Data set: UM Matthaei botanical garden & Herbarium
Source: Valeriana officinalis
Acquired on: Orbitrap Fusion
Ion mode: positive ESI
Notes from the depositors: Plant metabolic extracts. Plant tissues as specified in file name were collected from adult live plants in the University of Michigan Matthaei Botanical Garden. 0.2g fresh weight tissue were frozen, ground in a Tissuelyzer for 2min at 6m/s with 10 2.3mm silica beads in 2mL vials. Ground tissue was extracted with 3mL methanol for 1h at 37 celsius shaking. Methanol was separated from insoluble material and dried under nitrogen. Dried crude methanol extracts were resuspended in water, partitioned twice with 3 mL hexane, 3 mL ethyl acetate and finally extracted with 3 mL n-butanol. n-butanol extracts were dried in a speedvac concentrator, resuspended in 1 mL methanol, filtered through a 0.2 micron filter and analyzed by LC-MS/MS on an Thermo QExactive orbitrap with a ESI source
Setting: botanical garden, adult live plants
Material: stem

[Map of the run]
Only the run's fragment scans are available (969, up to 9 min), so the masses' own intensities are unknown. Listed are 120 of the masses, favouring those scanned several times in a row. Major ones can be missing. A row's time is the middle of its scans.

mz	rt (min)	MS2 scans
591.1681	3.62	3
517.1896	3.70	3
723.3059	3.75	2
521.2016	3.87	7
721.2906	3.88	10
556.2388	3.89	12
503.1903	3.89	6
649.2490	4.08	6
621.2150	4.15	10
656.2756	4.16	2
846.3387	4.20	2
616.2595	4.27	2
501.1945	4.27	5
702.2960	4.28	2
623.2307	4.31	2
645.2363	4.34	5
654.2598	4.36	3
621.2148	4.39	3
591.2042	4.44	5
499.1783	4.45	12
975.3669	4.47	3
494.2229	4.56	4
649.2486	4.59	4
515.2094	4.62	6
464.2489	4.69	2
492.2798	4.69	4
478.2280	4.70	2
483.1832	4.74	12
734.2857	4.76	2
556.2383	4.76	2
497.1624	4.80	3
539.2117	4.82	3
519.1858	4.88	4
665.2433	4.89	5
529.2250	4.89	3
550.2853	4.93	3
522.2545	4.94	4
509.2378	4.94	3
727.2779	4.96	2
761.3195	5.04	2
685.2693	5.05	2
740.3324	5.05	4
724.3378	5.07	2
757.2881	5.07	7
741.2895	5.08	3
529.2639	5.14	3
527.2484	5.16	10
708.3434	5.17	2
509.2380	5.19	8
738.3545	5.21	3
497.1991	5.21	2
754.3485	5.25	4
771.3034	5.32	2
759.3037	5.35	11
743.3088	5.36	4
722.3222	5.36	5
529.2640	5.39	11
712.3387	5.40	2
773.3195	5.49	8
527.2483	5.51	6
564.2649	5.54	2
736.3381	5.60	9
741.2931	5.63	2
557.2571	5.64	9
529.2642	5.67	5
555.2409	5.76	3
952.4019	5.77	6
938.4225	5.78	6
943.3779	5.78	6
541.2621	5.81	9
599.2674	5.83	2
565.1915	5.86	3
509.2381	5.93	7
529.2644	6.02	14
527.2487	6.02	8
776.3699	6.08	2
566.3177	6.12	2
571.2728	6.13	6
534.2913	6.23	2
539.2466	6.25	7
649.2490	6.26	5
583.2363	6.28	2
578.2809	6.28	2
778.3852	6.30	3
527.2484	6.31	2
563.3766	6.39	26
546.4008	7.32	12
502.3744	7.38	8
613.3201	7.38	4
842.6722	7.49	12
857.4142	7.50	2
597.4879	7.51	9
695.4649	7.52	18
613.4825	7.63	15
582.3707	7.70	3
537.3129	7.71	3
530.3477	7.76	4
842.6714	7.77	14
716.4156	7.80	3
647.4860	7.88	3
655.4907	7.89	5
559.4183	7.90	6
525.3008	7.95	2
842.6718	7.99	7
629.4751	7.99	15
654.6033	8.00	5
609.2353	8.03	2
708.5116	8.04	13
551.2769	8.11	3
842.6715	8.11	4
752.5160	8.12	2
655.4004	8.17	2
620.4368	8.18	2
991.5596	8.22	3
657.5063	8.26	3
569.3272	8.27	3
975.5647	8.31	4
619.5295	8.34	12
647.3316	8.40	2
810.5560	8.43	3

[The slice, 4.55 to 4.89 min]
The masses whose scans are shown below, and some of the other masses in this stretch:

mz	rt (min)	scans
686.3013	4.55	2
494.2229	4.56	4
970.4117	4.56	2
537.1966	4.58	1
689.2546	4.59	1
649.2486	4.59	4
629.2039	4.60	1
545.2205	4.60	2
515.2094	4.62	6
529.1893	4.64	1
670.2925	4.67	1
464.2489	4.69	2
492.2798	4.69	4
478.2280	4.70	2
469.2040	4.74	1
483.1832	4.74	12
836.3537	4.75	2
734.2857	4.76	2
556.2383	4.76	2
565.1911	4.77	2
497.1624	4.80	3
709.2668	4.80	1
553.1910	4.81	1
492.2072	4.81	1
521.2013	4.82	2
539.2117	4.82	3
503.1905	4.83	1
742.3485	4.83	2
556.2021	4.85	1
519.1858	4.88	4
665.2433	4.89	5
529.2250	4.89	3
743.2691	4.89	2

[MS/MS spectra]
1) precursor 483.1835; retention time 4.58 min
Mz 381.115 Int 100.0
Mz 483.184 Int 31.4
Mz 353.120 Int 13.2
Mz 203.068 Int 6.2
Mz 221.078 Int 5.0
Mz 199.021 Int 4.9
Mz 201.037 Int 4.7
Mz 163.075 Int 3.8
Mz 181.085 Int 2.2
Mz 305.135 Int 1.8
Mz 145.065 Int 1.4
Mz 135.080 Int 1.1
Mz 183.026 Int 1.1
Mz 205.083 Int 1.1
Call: Likely formula C21H32O11 ([M+Na]+, ion C21H32NaO11+). Estimated probability 0.99. Likely class: Prenol lipids.
Ranked candidates for C21H32O11 [M+Na]+: CC(C)CC(=O)OC1OC=C(COC2OC(CO)C(O)C(=O)C2O)C2CC(O)C(C)(O)C12 (in silico), p=8%; CC(C)CC(=O)OC1OC=C(COC2OC(CO)C(O)C(=O)C2O)C2CC(O)C(CO)C12 (in silico), p=4%; CC(C)CC(=O)OC1OC=C(COC2OC(CO)C(O)C(=O)C2O)C2CCC(O)(CO)C12 (in silico), p=4%; other, p=84%
Fragment ions: 199.021 C6H8NaO6+; 201.037 C6H10NaO6+; 203.068 C10H12NaO3+; 221.078 C10H14NaO4+; 353.120 C15H22NaO8+; 381.115 C16H22NaO9+; 483.184 C21H32NaO11+ (precursor)

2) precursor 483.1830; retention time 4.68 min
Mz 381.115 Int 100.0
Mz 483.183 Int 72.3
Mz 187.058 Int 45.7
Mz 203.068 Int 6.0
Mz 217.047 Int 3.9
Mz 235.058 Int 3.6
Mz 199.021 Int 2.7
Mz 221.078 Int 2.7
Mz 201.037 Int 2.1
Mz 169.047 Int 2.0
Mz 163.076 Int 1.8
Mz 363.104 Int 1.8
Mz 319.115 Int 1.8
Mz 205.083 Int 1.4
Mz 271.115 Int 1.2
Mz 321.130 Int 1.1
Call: Likely formula C21H32O11 ([M+Na]+, ion C21H32NaO11+). Estimated probability 1.00. Likely class: Prenol lipids.
Fragment ions: 187.058 C6H12NaO5+; 203.068 C10H12NaO3+; 381.115 C16H22NaO9+; 483.183 C21H32NaO11+ (precursor)

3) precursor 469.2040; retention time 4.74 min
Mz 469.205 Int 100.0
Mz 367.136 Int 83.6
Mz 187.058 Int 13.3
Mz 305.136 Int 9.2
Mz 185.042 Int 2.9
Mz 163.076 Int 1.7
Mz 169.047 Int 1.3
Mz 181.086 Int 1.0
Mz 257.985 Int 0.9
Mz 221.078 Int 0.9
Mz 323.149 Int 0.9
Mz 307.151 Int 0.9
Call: Likely formula C21H34O10 ([M+Na]+, ion C21H34NaO10+). Estimated probability 0.99.
Ranked candidates for C21H34O10 [M+Na]+: CC(C)CC(=O)OC1OC=C(COC2CC(O)C(O)C(CO)O2)C2CC(O)C(CO)C12, p=7%; CC(C)CC(=O)OC1OC=C(COC2OC(CO)CC(O)C2O)C2CC(O)C(CO)C12 (in silico), p=6%; other, p=87%
Fragment ions: 187.058 C6H12NaO5+; 305.136 C15H22NaO5+; 367.136 C16H24NaO8+; 469.205 C21H34NaO10+ (precursor)

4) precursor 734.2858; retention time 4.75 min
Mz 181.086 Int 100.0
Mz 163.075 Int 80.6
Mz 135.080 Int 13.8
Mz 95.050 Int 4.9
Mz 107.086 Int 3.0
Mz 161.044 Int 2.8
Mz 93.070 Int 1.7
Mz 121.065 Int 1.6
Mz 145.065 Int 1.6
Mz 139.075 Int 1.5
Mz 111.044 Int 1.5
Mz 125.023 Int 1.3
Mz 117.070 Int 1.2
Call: Best ion formula, uncertain: C32H48NO18+. Estimated probability 0.51.
Fragment ions: 95.050 C6H7O+; 135.080 C9H11O+; 163.075 C10H11O2+; 181.086 C10H13O3+

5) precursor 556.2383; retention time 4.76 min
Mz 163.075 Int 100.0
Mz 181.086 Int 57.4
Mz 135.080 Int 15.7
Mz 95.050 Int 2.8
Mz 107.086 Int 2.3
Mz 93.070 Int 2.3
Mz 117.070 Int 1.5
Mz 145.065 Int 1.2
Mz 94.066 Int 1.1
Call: Likely formula C26H34O12 ([M+NH4]+, ion C26H38NO12+). Estimated probability 0.73. Likely class: Prenol lipids.
Fragment ions: 135.080 C9H11O+; 163.075 C10H11O2+; 181.086 C10H13O3+

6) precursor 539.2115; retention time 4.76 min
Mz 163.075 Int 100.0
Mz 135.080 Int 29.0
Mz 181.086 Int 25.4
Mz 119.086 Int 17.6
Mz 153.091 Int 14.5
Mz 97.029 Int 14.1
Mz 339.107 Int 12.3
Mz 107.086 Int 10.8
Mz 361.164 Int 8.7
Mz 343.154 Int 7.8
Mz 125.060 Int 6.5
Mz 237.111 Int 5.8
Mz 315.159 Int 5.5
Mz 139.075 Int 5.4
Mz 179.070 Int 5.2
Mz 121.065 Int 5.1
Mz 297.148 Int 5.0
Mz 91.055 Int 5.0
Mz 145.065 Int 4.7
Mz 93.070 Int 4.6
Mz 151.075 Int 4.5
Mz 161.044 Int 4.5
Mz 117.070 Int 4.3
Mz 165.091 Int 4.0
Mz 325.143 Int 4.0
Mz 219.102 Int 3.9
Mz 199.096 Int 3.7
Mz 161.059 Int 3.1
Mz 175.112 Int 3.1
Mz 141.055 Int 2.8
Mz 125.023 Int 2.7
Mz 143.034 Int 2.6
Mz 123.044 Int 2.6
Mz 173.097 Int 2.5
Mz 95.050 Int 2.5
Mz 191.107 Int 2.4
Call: Appears at about the same time as scan 5, and together they fit one molecule, C26H34O12, as [M+NH4]+ there and [M+H]+ here. So this ion is probably C26H35O12+.
Fragment ions: 91.055 C7H7+; 93.070 C7H9+; 97.029 C5H5O2+; 107.086 C8H11+; 117.070 C9H9+; 119.086 C9H11+; 121.065 C8H9O+; 125.060 C7H9O2+; 135.080 C9H11O+; 139.075 C8H11O2+; 145.065 C10H9O+; 151.075 C9H11O2+; 153.091 C9H13O2+; 161.044 C6H9O5+; 163.075 C10H11O2+; 179.070 C10H11O3+; 181.086 C10H13O3+; 297.148 C19H21O3+; 315.159 C19H23O4+; 339.107 C16H19O8+; 343.154 C20H23O5+; 361.164 C20H25O6+

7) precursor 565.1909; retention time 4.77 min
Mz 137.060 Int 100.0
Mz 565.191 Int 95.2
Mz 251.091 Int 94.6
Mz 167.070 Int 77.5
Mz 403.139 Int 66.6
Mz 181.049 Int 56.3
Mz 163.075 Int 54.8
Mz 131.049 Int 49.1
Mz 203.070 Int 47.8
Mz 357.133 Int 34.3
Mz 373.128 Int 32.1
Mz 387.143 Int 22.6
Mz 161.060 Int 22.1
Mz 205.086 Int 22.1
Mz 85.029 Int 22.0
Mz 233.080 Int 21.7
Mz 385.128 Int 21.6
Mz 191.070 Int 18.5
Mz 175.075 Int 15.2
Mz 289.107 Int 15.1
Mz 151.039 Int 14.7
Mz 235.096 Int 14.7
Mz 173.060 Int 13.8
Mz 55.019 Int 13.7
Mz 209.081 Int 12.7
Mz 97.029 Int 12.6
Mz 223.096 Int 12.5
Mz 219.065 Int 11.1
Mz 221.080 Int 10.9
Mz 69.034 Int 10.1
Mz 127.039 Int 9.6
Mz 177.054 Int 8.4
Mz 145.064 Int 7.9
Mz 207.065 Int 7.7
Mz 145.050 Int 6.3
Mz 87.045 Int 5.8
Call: Ion formula C27H33O13+; adduct and structure open. Estimated probability 1.00. Likely class: Lignan glycosides.
Fragment ions: 55.019 C3H3O+; 69.034 C4H5O+; 85.029 C4H5O2+; 87.045 C4H7O2+; 97.029 C5H5O2+; 127.039 C6H7O3+; 131.049 C9H7O+; 137.060 C8H9O2+; 145.050 C6H9O4+; 145.064 C10H9O+; 151.039 C8H7O3+; 161.060 C10H9O2+; 163.075 C10H11O2+; 167.070 C9H11O3+; 173.060 C11H9O2+; 175.075 C11H11O2+; 177.054 C10H9O3+; 181.049 C9H9O4+; 191.070 C11H11O3+; 203.070 C12H11O3+; 205.086 C12H13O3+; 207.065 C11H11O4+; 209.081 C11H13O4+; 219.065 C12H11O4+; 221.080 C12H13O4+; 223.096 C12H15O4+; 233.080 C13H13O4+; 235.096 C13H15O4+; 251.091 C13H15O5+; 289.107 C16H17O5+; 357.133 C20H21O6+; 373.128 C20H21O7+; 385.128 C21H21O7+; 387.143 C21H23O7+; 403.139 C21H23O8+; 565.191 C27H33O13+ (precursor)

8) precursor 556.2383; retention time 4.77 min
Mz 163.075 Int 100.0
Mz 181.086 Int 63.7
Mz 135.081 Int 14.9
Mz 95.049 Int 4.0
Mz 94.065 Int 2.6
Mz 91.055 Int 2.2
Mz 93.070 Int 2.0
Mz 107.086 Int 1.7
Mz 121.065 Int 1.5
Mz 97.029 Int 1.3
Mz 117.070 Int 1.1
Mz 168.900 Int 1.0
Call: Likely formula C26H34O12 ([M+NH4]+, ion C26H38NO12+). Estimated probability 0.73. Likely class: Prenol lipids.
Fragment ions: 135.081 C9H11O+; 163.075 C10H11O2+; 181.086 C10H13O3+

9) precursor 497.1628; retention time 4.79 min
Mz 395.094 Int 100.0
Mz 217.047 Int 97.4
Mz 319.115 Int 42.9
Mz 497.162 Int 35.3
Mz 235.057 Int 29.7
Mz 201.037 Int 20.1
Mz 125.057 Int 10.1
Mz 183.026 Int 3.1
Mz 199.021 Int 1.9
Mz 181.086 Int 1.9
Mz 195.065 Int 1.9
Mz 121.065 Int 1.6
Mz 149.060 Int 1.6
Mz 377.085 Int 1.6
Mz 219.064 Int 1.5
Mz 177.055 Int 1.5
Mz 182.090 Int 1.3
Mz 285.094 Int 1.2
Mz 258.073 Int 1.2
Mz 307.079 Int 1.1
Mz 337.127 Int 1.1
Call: Likely formula C21H30O12 ([M+Na]+, ion C21H30NaO12+). Estimated probability 0.99. Likely class: Organooxygen compounds.
Ranked candidates for C21H30O12 [M+Na]+: CC(C)CC(=O)OC1OC=C(COC2OC(CO)C(O)C(=O)C2O)C2C3OC3C(O)(CO)C12 (in silico), p=14%; other, p=86%
Fragment ions: 125.057 C5H10NaO2+; 201.037 C6H10NaO6+; 217.047 C10H10NaO4+; 235.057 C10H12NaO5+; 319.115 C15H20NaO6+; 395.094 C16H20NaO10+; 497.162 C21H30NaO12+ (precursor)

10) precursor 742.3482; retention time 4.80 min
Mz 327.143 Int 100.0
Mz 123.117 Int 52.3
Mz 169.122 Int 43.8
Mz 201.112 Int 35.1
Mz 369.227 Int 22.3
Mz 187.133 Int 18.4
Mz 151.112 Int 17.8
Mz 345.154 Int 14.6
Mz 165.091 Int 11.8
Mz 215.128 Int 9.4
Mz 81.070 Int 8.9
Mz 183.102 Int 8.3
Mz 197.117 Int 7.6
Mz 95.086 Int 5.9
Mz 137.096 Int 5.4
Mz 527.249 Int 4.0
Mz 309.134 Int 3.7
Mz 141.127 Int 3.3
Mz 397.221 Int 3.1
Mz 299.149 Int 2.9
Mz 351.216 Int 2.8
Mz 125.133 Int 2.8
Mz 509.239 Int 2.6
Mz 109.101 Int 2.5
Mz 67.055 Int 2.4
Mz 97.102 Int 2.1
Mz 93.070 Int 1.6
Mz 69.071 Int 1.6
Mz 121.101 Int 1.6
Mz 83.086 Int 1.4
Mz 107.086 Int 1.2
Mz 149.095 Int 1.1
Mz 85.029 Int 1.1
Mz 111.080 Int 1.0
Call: Ion C32H56NO18+; neutral C32H52O18, RDBE 7; structure open.
Fragment ions: 81.070 C6H9+; 95.086 C7H11+; 123.117 C9H15+; 137.096 C9H13O+; 151.112 C10H15O+; 165.091 C10H13O2+; 169.122 C10H17O2+; 183.102 C10H15O3+; 187.133 C10H19O3+; 197.117 C11H17O3+; 201.112 C10H17O4+; 215.128 C11H19O4+; 327.143 C16H23O7+; 345.154 C16H25O8+; 369.227 C20H33O6+

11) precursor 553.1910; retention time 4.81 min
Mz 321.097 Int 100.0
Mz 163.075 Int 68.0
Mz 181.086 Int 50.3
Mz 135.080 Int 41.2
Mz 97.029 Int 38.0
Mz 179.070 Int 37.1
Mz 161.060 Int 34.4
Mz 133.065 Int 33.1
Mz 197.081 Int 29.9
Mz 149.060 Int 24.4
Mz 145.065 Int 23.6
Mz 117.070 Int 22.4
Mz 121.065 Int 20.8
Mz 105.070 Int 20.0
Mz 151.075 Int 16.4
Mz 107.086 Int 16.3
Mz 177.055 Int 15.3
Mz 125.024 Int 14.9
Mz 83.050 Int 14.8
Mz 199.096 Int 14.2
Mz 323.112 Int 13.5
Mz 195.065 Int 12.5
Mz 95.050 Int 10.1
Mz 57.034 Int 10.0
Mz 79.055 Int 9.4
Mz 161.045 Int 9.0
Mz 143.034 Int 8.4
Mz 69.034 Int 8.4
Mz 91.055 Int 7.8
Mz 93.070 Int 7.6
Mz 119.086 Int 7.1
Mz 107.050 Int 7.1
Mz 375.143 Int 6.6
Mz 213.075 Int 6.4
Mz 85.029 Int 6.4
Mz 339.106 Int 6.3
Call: Best ion formula, uncertain: C26H33O13+. Estimated probability 0.88.
Fragment ions: 57.034 C3H5O+; 69.034 C4H5O+; 79.055 C6H7+; 83.050 C5H7O+; 85.029 C4H5O2+; 91.055 C7H7+; 93.070 C7H9+; 95.050 C6H7O+; 97.029 C5H5O2+; 105.070 C8H9+; 107.050 C7H7O+; 107.086 C8H11+; 117.070 C9H9+; 119.086 C9H11+; 121.065 C8H9O+; 125.024 C6H5O3+; 133.065 C9H9O+; 135.080 C9H11O+; 143.034 C6H7O4+; 145.065 C10H9O+; 149.060 C9H9O2+; 151.075 C9H11O2+; 161.045 C6H9O5+; 161.060 C10H9O2+; 163.075 C10H11O2+; 177.055 C10H9O3+; 179.070 C10H11O3+; 181.086 C10H13O3+; 195.065 C10H11O4+; 197.081 C10H13O4+; 199.096 C10H15O4+; 321.097 C16H17O7+; 323.112 C16H19O7+; 375.143 C20H23O7+

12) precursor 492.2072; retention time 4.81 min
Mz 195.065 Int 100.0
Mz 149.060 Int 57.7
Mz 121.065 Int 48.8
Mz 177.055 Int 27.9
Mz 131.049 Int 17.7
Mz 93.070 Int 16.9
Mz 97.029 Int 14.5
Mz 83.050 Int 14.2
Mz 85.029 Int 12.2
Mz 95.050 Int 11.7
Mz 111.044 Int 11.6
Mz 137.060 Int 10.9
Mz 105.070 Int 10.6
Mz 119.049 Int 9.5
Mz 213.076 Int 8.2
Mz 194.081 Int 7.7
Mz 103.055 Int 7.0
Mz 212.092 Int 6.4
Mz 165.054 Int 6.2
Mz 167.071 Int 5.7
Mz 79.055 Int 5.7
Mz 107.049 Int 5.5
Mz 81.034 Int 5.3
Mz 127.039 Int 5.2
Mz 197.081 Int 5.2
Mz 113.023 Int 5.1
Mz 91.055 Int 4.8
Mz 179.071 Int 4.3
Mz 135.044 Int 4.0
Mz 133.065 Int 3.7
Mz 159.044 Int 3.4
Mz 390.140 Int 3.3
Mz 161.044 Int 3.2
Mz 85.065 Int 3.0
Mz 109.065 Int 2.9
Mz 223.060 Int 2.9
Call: Comes out with scan 9, and together they fit one molecule, C21H30O12, as [M+Na]+ there and [M+NH4]+ here. That would make the ion C21H34NO12+.
Fragment ions: 79.055 C6H7+; 81.034 C5H5O+; 83.050 C5H7O+; 85.029 C4H5O2+; 91.055 C7H7+; 93.070 C7H9+; 95.050 C6H7O+; 97.029 C5H5O2+; 103.055 C8H7+; 105.070 C8H9+; 107.049 C7H7O+; 109.065 C7H9O+; 111.044 C6H7O2+; 119.049 C8H7O+; 121.065 C8H9O+; 127.039 C6H7O3+; 131.049 C9H7O+; 135.044 C8H7O2+; 137.060 C8H9O2+; 149.060 C9H9O2+; 165.054 C9H9O3+; 167.071 C9H11O3+; 177.055 C10H9O3+; 179.071 C10H11O3+; 194.081 C10H12NO3+; 195.065 C10H11O4+; 197.081 C10H13O4+; 212.092 C10H14NO4+; 213.076 C10H13O5+; 390.140 C16H24NO10+

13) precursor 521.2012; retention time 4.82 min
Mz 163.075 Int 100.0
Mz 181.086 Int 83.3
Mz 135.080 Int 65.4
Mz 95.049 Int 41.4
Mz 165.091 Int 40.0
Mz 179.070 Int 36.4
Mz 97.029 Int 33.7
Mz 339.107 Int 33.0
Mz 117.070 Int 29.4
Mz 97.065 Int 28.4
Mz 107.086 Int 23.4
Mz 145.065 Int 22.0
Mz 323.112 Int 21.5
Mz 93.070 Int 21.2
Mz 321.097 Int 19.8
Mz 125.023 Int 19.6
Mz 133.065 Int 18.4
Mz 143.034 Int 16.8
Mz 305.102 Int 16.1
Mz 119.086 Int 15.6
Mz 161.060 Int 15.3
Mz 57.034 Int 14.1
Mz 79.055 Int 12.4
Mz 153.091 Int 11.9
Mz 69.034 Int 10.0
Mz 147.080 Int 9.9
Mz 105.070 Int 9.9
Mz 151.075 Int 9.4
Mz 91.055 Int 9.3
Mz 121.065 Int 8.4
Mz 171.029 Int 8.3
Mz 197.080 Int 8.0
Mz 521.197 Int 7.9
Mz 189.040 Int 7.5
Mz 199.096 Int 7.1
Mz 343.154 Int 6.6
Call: Ion formula C26H33O11+; adduct and structure open. Estimated probability 0.94.
Fragment ions: 57.034 C3H5O+; 69.034 C4H5O+; 79.055 C6H7+; 91.055 C7H7+; 93.070 C7H9+; 95.049 C6H7O+; 97.029 C5H5O2+; 97.065 C6H9O+; 105.070 C8H9+; 107.086 C8H11+; 117.070 C9H9+; 119.086 C9H11+; 121.065 C8H9O+; 125.023 C6H5O3+; 133.065 C9H9O+; 135.080 C9H11O+; 143.034 C6H7O4+; 145.065 C10H9O+; 147.080 C10H11O+; 151.075 C9H11O2+; 153.091 C9H13O2+; 161.060 C10H9O2+; 163.075 C10H11O2+; 165.091 C10H13O2+; 171.029 C7H7O5+; 179.070 C10H11O3+; 181.086 C10H13O3+; 189.040 C7H9O6+; 197.080 C10H13O4+; 199.096 C10H15O4+; 305.102 C16H17O6+; 321.097 C16H17O7+; 323.112 C16H19O7+; 339.107 C16H19O8+; 343.154 C20H23O5+; 521.197 C26H33O11+ (precursor)

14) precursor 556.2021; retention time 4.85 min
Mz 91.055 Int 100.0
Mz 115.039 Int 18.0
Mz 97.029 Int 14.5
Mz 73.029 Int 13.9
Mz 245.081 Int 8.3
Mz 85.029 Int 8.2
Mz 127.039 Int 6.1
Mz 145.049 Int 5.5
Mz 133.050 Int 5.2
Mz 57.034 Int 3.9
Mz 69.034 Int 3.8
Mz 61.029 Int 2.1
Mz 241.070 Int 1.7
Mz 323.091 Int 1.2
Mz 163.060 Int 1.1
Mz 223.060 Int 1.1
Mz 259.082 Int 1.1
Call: Likely formula C25H30O13 ([M+NH4]+, ion C25H34NO13+). Estimated probability 1.00.
Ranked candidates for C25H30O13 [M+NH4]+: O=C(OCc1ccccc1)c1cc(O)ccc1OC1OC(COC2OCC(O)C(O)C2O)C(O)C(O)C1O (in silico), p=8%; O=C(OCc1ccccc1)c1c(O)cccc1OC1OC(COC2OCC(O)C(O)C2O)C(O)C(O)C1O (in silico), p=5%; O=C(OCc1ccccc1)c1ccc(OC2OC(COC3OCC(O)C(O)C3O)C(O)C(O)C2O)cc1O, p=4%; other, p=83%
Fragment ions: 73.029 C3H5O2+; 85.029 C4H5O2+; 91.055 C7H7+; 97.029 C5H5O2+; 115.039 C5H7O3+; 127.039 C6H7O3+; 133.050 C5H9O4+; 145.049 C6H9O4+; 245.081 C14H13O4+

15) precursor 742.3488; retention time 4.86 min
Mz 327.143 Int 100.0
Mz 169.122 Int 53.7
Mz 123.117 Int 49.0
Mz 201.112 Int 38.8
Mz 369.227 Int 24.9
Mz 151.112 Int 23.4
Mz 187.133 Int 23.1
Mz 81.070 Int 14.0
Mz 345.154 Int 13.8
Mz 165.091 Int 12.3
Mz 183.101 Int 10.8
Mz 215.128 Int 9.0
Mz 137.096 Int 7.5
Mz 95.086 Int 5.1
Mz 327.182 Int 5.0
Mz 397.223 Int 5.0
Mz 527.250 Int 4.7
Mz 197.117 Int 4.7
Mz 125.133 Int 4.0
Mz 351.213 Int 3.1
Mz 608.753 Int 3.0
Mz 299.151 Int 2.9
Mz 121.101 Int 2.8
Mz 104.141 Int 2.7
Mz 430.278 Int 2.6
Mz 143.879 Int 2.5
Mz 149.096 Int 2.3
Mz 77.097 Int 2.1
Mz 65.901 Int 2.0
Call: Formula candidates: C32H56NO18+ 0.79. If right, neutral C32H52O18, [M+NH4]+. Under C32H56NO18+: peaks explained: 397.223 C21H33O7+, 369.227 C20H33O6+, 345.154 C16H25O8+, 327.182 C17H27O6+, 327.143 C16H23O7+, 215.128 C11H19O4+, 201.112 C10H17O4+, 197.117 C11H17O3+, 187.133 C10H19O3+, 183.101 C10H15O3+, 169.122 C10H17O2+, 165.091 C10H13O2+, 151.112 C10H15O+, 137.096 C9H13O+, 123.117 C9H15+, 95.086 C7H11+, 81.070 C6H9+. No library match.

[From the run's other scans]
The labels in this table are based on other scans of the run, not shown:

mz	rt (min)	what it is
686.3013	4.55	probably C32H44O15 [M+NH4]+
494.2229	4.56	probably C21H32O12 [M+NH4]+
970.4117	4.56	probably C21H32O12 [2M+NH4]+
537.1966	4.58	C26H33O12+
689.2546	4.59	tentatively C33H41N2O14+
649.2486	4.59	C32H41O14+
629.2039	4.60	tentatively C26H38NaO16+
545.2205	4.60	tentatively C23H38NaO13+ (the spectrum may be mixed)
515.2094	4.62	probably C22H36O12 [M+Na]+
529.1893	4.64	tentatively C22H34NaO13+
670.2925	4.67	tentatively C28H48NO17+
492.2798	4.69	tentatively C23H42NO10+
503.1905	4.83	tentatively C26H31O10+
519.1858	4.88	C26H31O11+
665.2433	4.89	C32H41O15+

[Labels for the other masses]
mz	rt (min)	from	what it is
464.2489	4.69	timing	probably [M+NH4]+ of the molecule that gives 469.2040 (C21H34O10)
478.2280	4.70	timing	probably [M+NH4]+ of the molecule that gives 483.1832 (C21H32O11)
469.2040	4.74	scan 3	probably C21H34O10 [M+Na]+
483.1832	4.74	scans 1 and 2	probably C21H32O11 [M+Na]+
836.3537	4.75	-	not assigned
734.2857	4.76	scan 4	tentatively C32H48NO18+
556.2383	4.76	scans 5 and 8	probably C26H34O12 [M+NH4]+
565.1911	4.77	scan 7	C27H33O13+
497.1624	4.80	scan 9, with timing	probably [M+Na]+ of the molecule that gives 492.2072 (C21H30O12)
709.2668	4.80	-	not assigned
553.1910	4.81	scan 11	tentatively C26H33O13+
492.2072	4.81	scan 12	probably C21H30O12 [M+NH4]+
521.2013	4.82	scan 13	C26H33O11+
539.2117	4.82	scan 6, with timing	probably [M+H]+ of the molecule that gives 556.2383 (C26H34O12)
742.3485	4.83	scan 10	C32H56NO18+
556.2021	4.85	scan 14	probably C25H30O13 [M+NH4]+
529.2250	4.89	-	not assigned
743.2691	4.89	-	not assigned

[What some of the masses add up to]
- At 4.74 min, 2 masses probably come from one molecule, C21H34O10: 469.2040 [M+Na]+ and 464.2489 [M+NH4]+.
- At 4.74 min, 2 masses probably come from one molecule, C21H32O11: 483.1832 [M+Na]+ and 478.2280 [M+NH4]+.
- At 4.76 min, 2 masses probably come from one molecule, C26H34O12: 556.2383 [M+NH4]+ and 539.2117 [M+H]+.
- At 4.81 min, 2 masses probably come from one molecule, C21H30O12: 492.2072 [M+NH4]+ and 497.1624 [M+Na]+.